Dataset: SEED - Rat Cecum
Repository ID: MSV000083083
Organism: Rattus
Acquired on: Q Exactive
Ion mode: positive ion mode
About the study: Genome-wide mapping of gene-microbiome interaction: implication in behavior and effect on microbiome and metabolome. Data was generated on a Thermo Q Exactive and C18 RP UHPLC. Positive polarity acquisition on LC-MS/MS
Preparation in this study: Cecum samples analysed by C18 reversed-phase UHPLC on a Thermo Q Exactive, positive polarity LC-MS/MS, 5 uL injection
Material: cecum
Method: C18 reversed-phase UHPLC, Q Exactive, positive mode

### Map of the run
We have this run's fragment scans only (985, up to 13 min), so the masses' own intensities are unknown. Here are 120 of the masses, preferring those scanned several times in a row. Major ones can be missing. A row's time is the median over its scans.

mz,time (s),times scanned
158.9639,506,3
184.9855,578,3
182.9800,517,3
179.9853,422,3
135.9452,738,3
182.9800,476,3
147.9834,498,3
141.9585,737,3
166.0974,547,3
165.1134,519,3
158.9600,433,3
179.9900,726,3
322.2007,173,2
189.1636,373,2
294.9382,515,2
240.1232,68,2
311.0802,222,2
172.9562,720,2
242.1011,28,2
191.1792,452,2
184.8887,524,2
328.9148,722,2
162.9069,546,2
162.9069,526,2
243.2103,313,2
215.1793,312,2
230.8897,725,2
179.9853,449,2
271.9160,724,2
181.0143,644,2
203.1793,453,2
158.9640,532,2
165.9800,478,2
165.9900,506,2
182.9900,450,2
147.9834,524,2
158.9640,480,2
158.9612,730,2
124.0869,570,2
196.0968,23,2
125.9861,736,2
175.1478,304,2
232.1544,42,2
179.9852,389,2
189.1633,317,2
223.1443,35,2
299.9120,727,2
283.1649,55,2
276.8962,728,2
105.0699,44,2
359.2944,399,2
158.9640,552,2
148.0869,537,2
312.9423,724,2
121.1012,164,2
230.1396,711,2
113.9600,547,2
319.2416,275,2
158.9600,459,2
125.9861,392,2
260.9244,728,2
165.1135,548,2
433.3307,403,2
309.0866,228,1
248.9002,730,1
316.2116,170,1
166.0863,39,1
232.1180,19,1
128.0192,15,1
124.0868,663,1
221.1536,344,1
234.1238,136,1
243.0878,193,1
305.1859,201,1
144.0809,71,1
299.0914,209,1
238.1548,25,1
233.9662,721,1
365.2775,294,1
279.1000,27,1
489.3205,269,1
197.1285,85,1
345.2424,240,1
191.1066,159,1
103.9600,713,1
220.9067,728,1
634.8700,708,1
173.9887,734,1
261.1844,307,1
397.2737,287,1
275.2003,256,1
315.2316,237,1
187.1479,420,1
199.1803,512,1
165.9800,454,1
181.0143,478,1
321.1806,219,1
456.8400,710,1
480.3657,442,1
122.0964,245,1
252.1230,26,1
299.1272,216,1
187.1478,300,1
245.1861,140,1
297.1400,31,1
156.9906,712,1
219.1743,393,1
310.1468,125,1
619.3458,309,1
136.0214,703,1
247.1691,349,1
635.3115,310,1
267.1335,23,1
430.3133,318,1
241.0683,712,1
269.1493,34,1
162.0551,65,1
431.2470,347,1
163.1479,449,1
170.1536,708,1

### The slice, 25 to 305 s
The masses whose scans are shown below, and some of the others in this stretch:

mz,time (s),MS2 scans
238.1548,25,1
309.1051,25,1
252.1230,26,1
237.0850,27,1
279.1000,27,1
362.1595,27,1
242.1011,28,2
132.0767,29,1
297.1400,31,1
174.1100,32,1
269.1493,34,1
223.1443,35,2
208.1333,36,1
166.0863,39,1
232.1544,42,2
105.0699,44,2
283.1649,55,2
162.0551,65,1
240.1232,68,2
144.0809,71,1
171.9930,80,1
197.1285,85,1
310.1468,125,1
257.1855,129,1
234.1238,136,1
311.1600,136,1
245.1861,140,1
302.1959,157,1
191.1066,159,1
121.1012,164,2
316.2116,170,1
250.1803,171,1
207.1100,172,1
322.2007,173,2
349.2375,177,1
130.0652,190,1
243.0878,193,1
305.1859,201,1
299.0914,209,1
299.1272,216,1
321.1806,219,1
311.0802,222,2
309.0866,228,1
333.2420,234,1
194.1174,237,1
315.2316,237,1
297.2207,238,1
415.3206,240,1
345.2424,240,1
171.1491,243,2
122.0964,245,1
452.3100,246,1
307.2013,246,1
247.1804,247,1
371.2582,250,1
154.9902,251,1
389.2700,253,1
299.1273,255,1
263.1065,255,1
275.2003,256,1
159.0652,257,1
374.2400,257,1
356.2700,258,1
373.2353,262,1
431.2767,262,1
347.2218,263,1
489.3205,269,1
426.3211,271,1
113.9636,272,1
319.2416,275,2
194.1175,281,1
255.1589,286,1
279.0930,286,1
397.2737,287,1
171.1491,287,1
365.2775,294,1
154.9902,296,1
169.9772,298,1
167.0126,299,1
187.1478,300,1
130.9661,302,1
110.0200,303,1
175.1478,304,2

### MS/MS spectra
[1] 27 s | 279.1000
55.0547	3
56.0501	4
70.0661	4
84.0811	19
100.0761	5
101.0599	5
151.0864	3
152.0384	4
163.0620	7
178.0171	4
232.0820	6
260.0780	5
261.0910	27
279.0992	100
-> Low-mass fragments fit 151.0864 C8H11N2O+, 101.0599 C5H9O2+, 100.0761 C5H10NO+, 84.0811 C5H10N+, 55.0547 C4H7+. Often a marker: 84.0811 (lysine or pipecolate immonium); isomers are possible. Formula candidates: C13H16ClN4O+ 0.17. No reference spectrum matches.

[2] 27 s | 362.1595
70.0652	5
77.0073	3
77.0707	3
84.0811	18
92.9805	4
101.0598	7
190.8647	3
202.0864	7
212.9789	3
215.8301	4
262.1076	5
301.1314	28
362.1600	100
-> Formula candidates: C19H24NO6+ 0.84. If C19H24NO6+: assigned product ions: 262.1076 C14H16NO4+, 202.0864 C12H12NO2+, 101.0598 C5H9O2+. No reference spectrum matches.

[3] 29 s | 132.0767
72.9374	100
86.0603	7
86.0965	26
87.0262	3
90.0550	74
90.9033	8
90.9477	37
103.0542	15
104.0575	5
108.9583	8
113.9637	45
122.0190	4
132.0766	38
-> The ion is C4H10N3O2+. Some main peaks are unassigned, so the spectrum may be mixed.

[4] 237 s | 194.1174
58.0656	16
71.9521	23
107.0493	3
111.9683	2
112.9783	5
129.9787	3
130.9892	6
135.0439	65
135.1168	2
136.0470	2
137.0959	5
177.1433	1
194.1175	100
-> Likely formula C11H16NO2 ([M]+, ion C11H16NO2+). Estimated probability 0.81.
Fragment ions:
- 194.1175 = C11H16NO2+ precursor
- 137.0959 = C9H13O+ (C2H3NO lost)
- 135.0439 = C8H7O2+ (C3H9N lost)
- 107.0493 = C7H7O+ (C4H9NO lost)
- 58.0656 = C3H8N+ (C8H8O2 lost)
Structure candidates for C11H16NO2 [M]+, most likely first:
- (4-carboxyphenyl)methyl-trimethylazanium, C[N+](C)(C)Cc1ccc(C(=O)O)cc1, p=0.48
- (3-carboxyphenyl)methyl-trimethylazanium, C[N+](C)(C)Cc1cccc(C(=O)O)c1, p=0.03
- not listed, p=0.49

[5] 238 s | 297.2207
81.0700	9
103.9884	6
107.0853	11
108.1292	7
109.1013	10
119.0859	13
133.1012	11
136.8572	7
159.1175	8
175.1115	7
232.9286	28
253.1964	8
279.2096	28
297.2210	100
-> Best ion formula, uncertain: C21H29O+.

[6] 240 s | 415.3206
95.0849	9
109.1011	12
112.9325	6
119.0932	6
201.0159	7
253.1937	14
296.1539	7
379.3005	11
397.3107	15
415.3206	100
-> The ion is C27H43O3+. Estimated probability 1.00. Likely class: Steroids and steroid derivatives.
Fragment ions:
- 415.3206 = C27H43O3+ precursor
- 397.3107 = C27H41O2+ (H2O lost)
- 379.3005 = C27H39O+ (2 H2O lost)
- 109.1011 = C8H13+
- 95.0849 = C7H11+

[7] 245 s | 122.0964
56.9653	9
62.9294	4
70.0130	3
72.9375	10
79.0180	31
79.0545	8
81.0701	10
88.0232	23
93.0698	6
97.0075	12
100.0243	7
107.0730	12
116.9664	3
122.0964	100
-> The ion is C8H12N+.

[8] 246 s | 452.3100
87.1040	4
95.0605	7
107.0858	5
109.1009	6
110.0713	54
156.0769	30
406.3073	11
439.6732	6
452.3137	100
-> Likely formula C24H41N3O5 ([M+H]+, ion C24H42N3O5+). Estimated probability 0.88. Likely class: Carboxylic acids and derivatives.
Fragment ions:
- 452.3137 = C24H42N3O5+ precursor
- 406.3073 = C23H40N3O3+ (CH2O2 lost)
- 156.0769 = C6H10N3O2+
- 110.0713 = C5H8N3+
- 109.1009 = C8H13+
- 107.0858 = C8H11+
- 95.0605 = C5H7N2+
Structure candidates for C24H41N3O5 [M+H]+, most likely first:
- O=C(O)CCCCCCCCCCCCCCCCC(=O)NC(Cc1cnc[nH]1)C(=O)O (in silico), p=0.09
- O=C(CCCCCCCC1OC1CCCCCCCCO)NC(Cc1cnc[nH]1)C(=O)O (in silico), p=0.05
- not listed, p=0.86

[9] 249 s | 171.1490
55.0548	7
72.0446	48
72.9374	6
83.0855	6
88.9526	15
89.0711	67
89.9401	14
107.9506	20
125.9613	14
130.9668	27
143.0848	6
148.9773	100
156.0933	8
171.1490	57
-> Best ion formula, uncertain: C9H19N2O+.

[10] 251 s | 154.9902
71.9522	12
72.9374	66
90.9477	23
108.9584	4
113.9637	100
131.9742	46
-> Reads as inorganic or metal-containing ion. Estimated probability 0.80.

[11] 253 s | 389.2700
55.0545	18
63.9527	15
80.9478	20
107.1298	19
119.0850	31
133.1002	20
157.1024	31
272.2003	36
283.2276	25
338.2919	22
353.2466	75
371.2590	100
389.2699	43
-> The ion is C24H37O4+. Estimated probability 0.90. Likely class: Steroids and steroid derivatives. A better scan would help confirm this.
Fragment ions:
- 389.2699 = C24H37O4+ precursor
- 371.2590 = C24H35O3+ (H2O lost)
- 353.2466 = C24H33O2+ (2 H2O lost)
- 283.2276 = C17H31O3+ (C7H6O lost)
- 133.1002 = C10H13+
- 119.0850 = C9H11+
- 55.0545 = C4H7+
Structure candidates, most likely first:
- 3beta-Hydroxy-7-oxochol-5-en-24-oic Acid, CC(CCC(=O)O)C1CCC2C3C(=O)C=C4CC(O)CCC4(C)C3CCC12C as [M+H]+, p=0.10
- 3beta-Hydroxy-11-oxo-5beta-chol-8-en-24-oic Acid, CC(CCC(=O)O)C1CCC2C3=C(C(=O)CC21C)C1(C)CCC(O)CC1CC3 as [M+H]+, p=0.06
- 3,6-Diketocholanic acid, CC(CCC(=O)O)C1CCC2C3CC(=O)C4CC(=O)CCC4(C)C3CCC12C as [M+H]+, p=0.05
- CC(CCC(=O)O)C1CCC2C3C(=O)C(O)C4CC(O)CCC4(C)C3CCC12C as [M+H-H2O]+, p=0.04
- not listed, p=0.75

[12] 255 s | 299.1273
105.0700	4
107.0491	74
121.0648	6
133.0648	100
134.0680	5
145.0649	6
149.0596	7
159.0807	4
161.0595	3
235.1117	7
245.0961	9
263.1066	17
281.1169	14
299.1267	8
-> Neutral formula C18H18O4 ([M+H]+); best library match Enterolactone, SMILES O=C1OCC(Cc2cccc(O)c2)C1Cc1cccc(O)c1.
Fragment ions:
- 299.1267 = C18H19O4+ precursor
- 281.1169 = C18H17O3+ (H2O lost)
- 263.1066 = C18H15O2+ (2 H2O lost)
- 245.0961 = C18H13O+ (3 H2O lost)
- 235.1117 = C17H15O+ (CH2O2 + H2O lost)
- 161.0595 = C10H9O2+ (C8H10O2 lost)
- 159.0807 = C11H11O+ (C7H8O3 lost)
- 149.0596 = C9H9O2+ (C9H10O2 lost)
- 145.0649 = C10H9O+ (C8H10O3 lost)
- 133.0648 = C9H9O+ (C9H10O3 lost)
- 121.0648 = C8H9O+ (C10H10O3 lost)
- 107.0491 = C7H7O+ (*Cc1cccc(O)c1)
- 105.0700 = C8H9+ (C10H10O4 lost)

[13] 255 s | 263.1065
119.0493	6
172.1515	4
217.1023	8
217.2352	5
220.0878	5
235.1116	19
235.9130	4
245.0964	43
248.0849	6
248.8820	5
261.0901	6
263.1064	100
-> Appears at about the same time as scan 12, and the two masses fit one molecule, C18H18O4, as [M+H]+ there and [M+H-2H2O]+ here. So this ion is probably C18H15O2+.
Fragment ions:
- 263.1064 = C18H15O2+ precursor
- 245.0964 = C18H13O+ (H2O lost)
- 235.1116 = C17H15O+ (CO lost)
- 220.0878 = C16H12O+•
- 119.0493 = C8H7O+ (C10H8O lost)

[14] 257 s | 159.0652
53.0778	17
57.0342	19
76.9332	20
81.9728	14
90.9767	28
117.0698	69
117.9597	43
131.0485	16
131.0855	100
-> Best ion formula, uncertain: C7H11O4+. A better scan would help confirm this.

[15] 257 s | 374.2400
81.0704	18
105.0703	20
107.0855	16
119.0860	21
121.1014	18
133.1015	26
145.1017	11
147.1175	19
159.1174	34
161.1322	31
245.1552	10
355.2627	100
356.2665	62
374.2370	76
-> Low-mass fragments fit 161.1322 C12H17+, 145.1017 C11H13+, 133.1015 C10H13+, 121.1014 C9H13+, 119.0860 C9H11+, 107.0855 C8H11+, 105.0703 C8H9+, 81.0704 C6H9+. Formula: undetermined. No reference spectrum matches.

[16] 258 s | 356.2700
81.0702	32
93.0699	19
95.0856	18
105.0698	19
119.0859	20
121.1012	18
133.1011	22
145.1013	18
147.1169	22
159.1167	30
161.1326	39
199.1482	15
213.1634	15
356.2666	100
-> Low-mass fragments fit 161.1326 C12H17+, 159.1167 C12H15+, 147.1169 C11H15+, 145.1013 C11H13+, 133.1011 C10H13+, 121.1012 C9H13+, 119.0859 C9H11+, 105.0698 C8H9+, 95.0856 C7H11+, 93.0699 C7H9+, 81.0702 C6H9+. Formula: undetermined. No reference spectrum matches.

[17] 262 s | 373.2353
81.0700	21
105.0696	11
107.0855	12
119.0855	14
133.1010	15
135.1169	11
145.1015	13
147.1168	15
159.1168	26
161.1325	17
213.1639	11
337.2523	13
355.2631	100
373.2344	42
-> Best ion formula, uncertain: C21H34NaO4+. Estimated probability 0.50.
Fragment ions:
- 373.2344 = C21H34NaO4+ precursor
- 213.1639 = C16H21+
- 161.1325 = C12H17+
- 159.1168 = C12H15+
- 147.1168 = C11H15+
- 145.1015 = C11H13+
- 135.1169 = C10H15+
- 133.1010 = C10H13+
- 119.0855 = C9H11+
- 107.0855 = C8H11+
- 105.0696 = C8H9+
- 81.0700 = C6H9+
Structure candidates for C21H34O4 [M+Na]+, most likely first:
- Tetrahydrocorticosterone, CC12CC(O)C3C(CCC4CC(O)CCC43C)C1CCC2C(=O)CO, p=0.38
- not listed, p=0.62

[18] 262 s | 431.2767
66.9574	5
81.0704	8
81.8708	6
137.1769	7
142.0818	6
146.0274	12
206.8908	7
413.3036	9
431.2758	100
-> Best ion formula, uncertain: C24H40NaO5+. A better scan would help confirm this.

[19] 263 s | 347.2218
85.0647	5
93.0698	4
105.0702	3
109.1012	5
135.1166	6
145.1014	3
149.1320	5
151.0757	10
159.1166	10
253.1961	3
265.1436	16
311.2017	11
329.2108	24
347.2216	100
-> The ion is C21H31O4+. Estimated probability 1.00. Likely class: Steroids and steroid derivatives.
Fragment ions:
- 347.2216 = C21H31O4+ precursor
- 329.2108 = C21H29O3+ (H2O lost)
- 265.1436 = C15H21O4+ (C6H10 lost)
- 159.1166 = C12H15+ (C9H16O4 lost)
- 151.0757 = C9H11O2+ (C12H20O2 lost)
- 149.1320 = C11H17+ (C10H14O4 lost)
- 145.1014 = C11H13+
- 135.1166 = C10H15+
- 109.1012 = C8H13+
- 105.0702 = C8H9+
- 93.0698 = C7H9+
- 85.0647 = C5H9O+

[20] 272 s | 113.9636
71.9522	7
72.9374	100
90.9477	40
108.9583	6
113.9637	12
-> Reads as iron adduct ion (FeC2H4NO+). Estimated probability 0.97.

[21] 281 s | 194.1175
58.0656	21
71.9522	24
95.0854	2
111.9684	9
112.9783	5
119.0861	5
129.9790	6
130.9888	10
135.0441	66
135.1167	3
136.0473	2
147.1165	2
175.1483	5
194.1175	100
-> Likely formula C11H16NO2 ([M]+, ion C11H16NO2+). Estimated probability 0.80.
Fragment ions:
- 194.1175 = C11H16NO2+ precursor
- 135.0441 = C8H7O2+ (C3H9N lost)
- 119.0861 = C9H11+ (C2H5NO2 lost)
- 58.0656 = C3H8N+ (C8H8O2 lost)
Structure candidates for C11H16NO2 [M]+, most likely first:
- (4-carboxyphenyl)methyl-trimethylazanium, C[N+](C)(C)Cc1ccc(C(=O)O)cc1, p=0.48
- (3-carboxyphenyl)methyl-trimethylazanium, C[N+](C)(C)Cc1cccc(C(=O)O)c1, p=0.03
- not listed, p=0.49

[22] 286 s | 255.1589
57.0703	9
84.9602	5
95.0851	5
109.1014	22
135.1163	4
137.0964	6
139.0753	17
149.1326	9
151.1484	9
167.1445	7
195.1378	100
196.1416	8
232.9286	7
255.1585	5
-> Likely formula C14H22O4 ([M+H]+, ion C14H23O4+). Estimated probability 0.89.
Fragment ions:
- 255.1585 = C14H23O4+ precursor
- 195.1378 = C12H19O2+ (C2H4O2 lost)
- 151.1484 = C11H19+ (C3H4O4 lost)
- 149.1326 = C11H17+ (C3H6O4 lost)
- 139.0753 = C8H11O2+ (C6H12O2 lost)
- 137.0964 = C9H13O+ (C5H10O3 lost)
- 135.1163 = C10H15+ (C4H8O4 lost)
- 109.1014 = C8H13+ (C6H10O4 lost)
- 95.0851 = C7H11+ (C7H12O4 lost)
- 57.0703 = C4H9+ (C10H14O4 lost)

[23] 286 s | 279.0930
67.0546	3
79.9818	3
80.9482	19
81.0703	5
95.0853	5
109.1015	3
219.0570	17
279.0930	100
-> The ion is C18H16OP+.

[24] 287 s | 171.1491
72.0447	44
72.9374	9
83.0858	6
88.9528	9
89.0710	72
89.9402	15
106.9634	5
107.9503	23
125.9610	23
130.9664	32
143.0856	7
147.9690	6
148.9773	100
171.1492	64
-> Best ion formula, uncertain: C9H19N2O+.

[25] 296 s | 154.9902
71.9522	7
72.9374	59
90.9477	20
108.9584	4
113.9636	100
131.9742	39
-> Reads as inorganic or metal-containing ion. Estimated probability 0.80.

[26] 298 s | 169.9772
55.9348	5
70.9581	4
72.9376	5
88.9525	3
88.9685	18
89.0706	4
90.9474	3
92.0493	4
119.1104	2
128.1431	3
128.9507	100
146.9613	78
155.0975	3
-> Reads as inorganic or metal-containing ion. Estimated probability 0.80.

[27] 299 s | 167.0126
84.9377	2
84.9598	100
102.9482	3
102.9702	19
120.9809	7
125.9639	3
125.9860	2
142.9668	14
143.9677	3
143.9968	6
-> Reads as inorganic or metal-containing ion. Estimated probability 0.80.

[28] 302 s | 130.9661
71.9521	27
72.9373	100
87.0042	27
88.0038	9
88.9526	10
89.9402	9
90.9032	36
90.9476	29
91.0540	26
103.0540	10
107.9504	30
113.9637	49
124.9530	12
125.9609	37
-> Reads as inorganic or metal-containing ion. Estimated probability 0.80.

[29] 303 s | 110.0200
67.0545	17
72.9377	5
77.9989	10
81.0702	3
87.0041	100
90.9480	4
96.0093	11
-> Reads as inorganic or metal-containing ion. A better scan would help confirm this. Estimated probability 0.90.

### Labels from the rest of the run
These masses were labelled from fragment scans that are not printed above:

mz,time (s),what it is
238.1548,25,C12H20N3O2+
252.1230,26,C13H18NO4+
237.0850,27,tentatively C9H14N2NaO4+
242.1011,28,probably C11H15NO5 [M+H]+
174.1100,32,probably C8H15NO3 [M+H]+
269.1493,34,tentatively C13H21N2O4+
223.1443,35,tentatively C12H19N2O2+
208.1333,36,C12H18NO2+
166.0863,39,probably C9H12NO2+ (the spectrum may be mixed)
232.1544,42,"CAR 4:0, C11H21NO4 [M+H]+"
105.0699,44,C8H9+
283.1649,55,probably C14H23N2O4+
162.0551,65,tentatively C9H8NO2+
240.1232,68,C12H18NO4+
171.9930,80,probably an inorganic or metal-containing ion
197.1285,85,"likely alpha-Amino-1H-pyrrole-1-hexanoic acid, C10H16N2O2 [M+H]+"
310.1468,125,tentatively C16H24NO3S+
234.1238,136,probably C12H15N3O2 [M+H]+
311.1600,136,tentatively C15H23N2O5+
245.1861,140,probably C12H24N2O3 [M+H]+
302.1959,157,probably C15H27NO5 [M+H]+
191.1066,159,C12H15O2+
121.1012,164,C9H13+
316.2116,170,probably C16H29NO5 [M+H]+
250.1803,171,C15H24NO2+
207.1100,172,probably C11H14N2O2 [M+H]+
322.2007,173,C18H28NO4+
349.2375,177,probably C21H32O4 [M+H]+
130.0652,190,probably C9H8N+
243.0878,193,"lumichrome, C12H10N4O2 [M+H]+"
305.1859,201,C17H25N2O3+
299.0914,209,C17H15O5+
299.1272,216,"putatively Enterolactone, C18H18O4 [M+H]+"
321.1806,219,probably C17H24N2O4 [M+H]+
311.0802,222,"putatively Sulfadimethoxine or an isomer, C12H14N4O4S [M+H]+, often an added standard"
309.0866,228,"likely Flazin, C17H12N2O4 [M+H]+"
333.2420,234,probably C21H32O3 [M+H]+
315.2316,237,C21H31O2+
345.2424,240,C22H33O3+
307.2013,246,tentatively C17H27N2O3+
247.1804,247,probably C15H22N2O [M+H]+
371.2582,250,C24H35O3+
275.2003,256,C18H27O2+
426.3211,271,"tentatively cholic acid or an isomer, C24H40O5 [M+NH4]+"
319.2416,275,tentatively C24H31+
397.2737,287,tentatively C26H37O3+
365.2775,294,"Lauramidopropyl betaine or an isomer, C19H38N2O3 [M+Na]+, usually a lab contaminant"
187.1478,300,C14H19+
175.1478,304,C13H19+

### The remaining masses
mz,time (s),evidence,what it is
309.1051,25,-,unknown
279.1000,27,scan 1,unknown
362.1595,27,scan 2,unknown
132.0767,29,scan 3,probably C4H10N3O2+ (the spectrum may be mixed)
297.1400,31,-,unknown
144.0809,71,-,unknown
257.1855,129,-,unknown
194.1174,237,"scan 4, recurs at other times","probably C11H16NO2 [M]+ (perhaps background, or a peak's tail)"
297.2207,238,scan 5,tentatively C21H29O+
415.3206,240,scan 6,C27H43O3+
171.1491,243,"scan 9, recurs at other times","tentatively C9H19N2O+ (perhaps background, or a peak's tail)"
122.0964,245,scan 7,probably C8H12N+
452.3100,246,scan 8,probably C24H41N3O5 [M+H]+
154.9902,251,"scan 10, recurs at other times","probably an inorganic or metal-containing ion (perhaps background, or a peak's tail)"
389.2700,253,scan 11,probably C24H37O4+
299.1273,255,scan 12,"putatively Enterolactone, C18H18O4 [M+H]+"
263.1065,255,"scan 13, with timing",probably [M+H-2H2O]+ of the molecule that gives 299.1273 (putatively Enterolactone)
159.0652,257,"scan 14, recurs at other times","tentatively C7H11O4+ (perhaps background, or a peak's tail)"
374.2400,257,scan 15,unknown
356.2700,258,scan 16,unknown
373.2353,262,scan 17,tentatively C21H34NaO4+
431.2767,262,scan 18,tentatively C24H40NaO5+
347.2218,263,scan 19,C21H31O4+
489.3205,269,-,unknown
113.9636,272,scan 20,probably an iron adduct ion
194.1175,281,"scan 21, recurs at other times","probably C11H16NO2 [M]+ (perhaps background, or a peak's tail)"
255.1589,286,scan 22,probably C14H22O4 [M+H]+
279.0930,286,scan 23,probably C18H16OP+
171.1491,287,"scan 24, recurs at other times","tentatively C9H19N2O+ (perhaps background, or a peak's tail)"
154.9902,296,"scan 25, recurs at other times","probably an inorganic or metal-containing ion (perhaps background, or a peak's tail)"
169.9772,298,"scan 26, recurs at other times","probably an inorganic or metal-containing ion (perhaps background, or a peak's tail)"
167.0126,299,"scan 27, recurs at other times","probably an inorganic or metal-containing ion (perhaps background, or a peak's tail)"
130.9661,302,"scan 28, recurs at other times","probably an inorganic or metal-containing ion (perhaps background, or a peak's tail)"
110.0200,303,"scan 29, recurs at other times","probably an inorganic or metal-containing ion (perhaps background, or a peak's tail)"

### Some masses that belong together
- At 255 s, 2 masses probably come from one molecule, putatively Enterolactone (C18H18O4): 299.1273 [M+H]+ and 263.1065 [M+H-2H2O]+.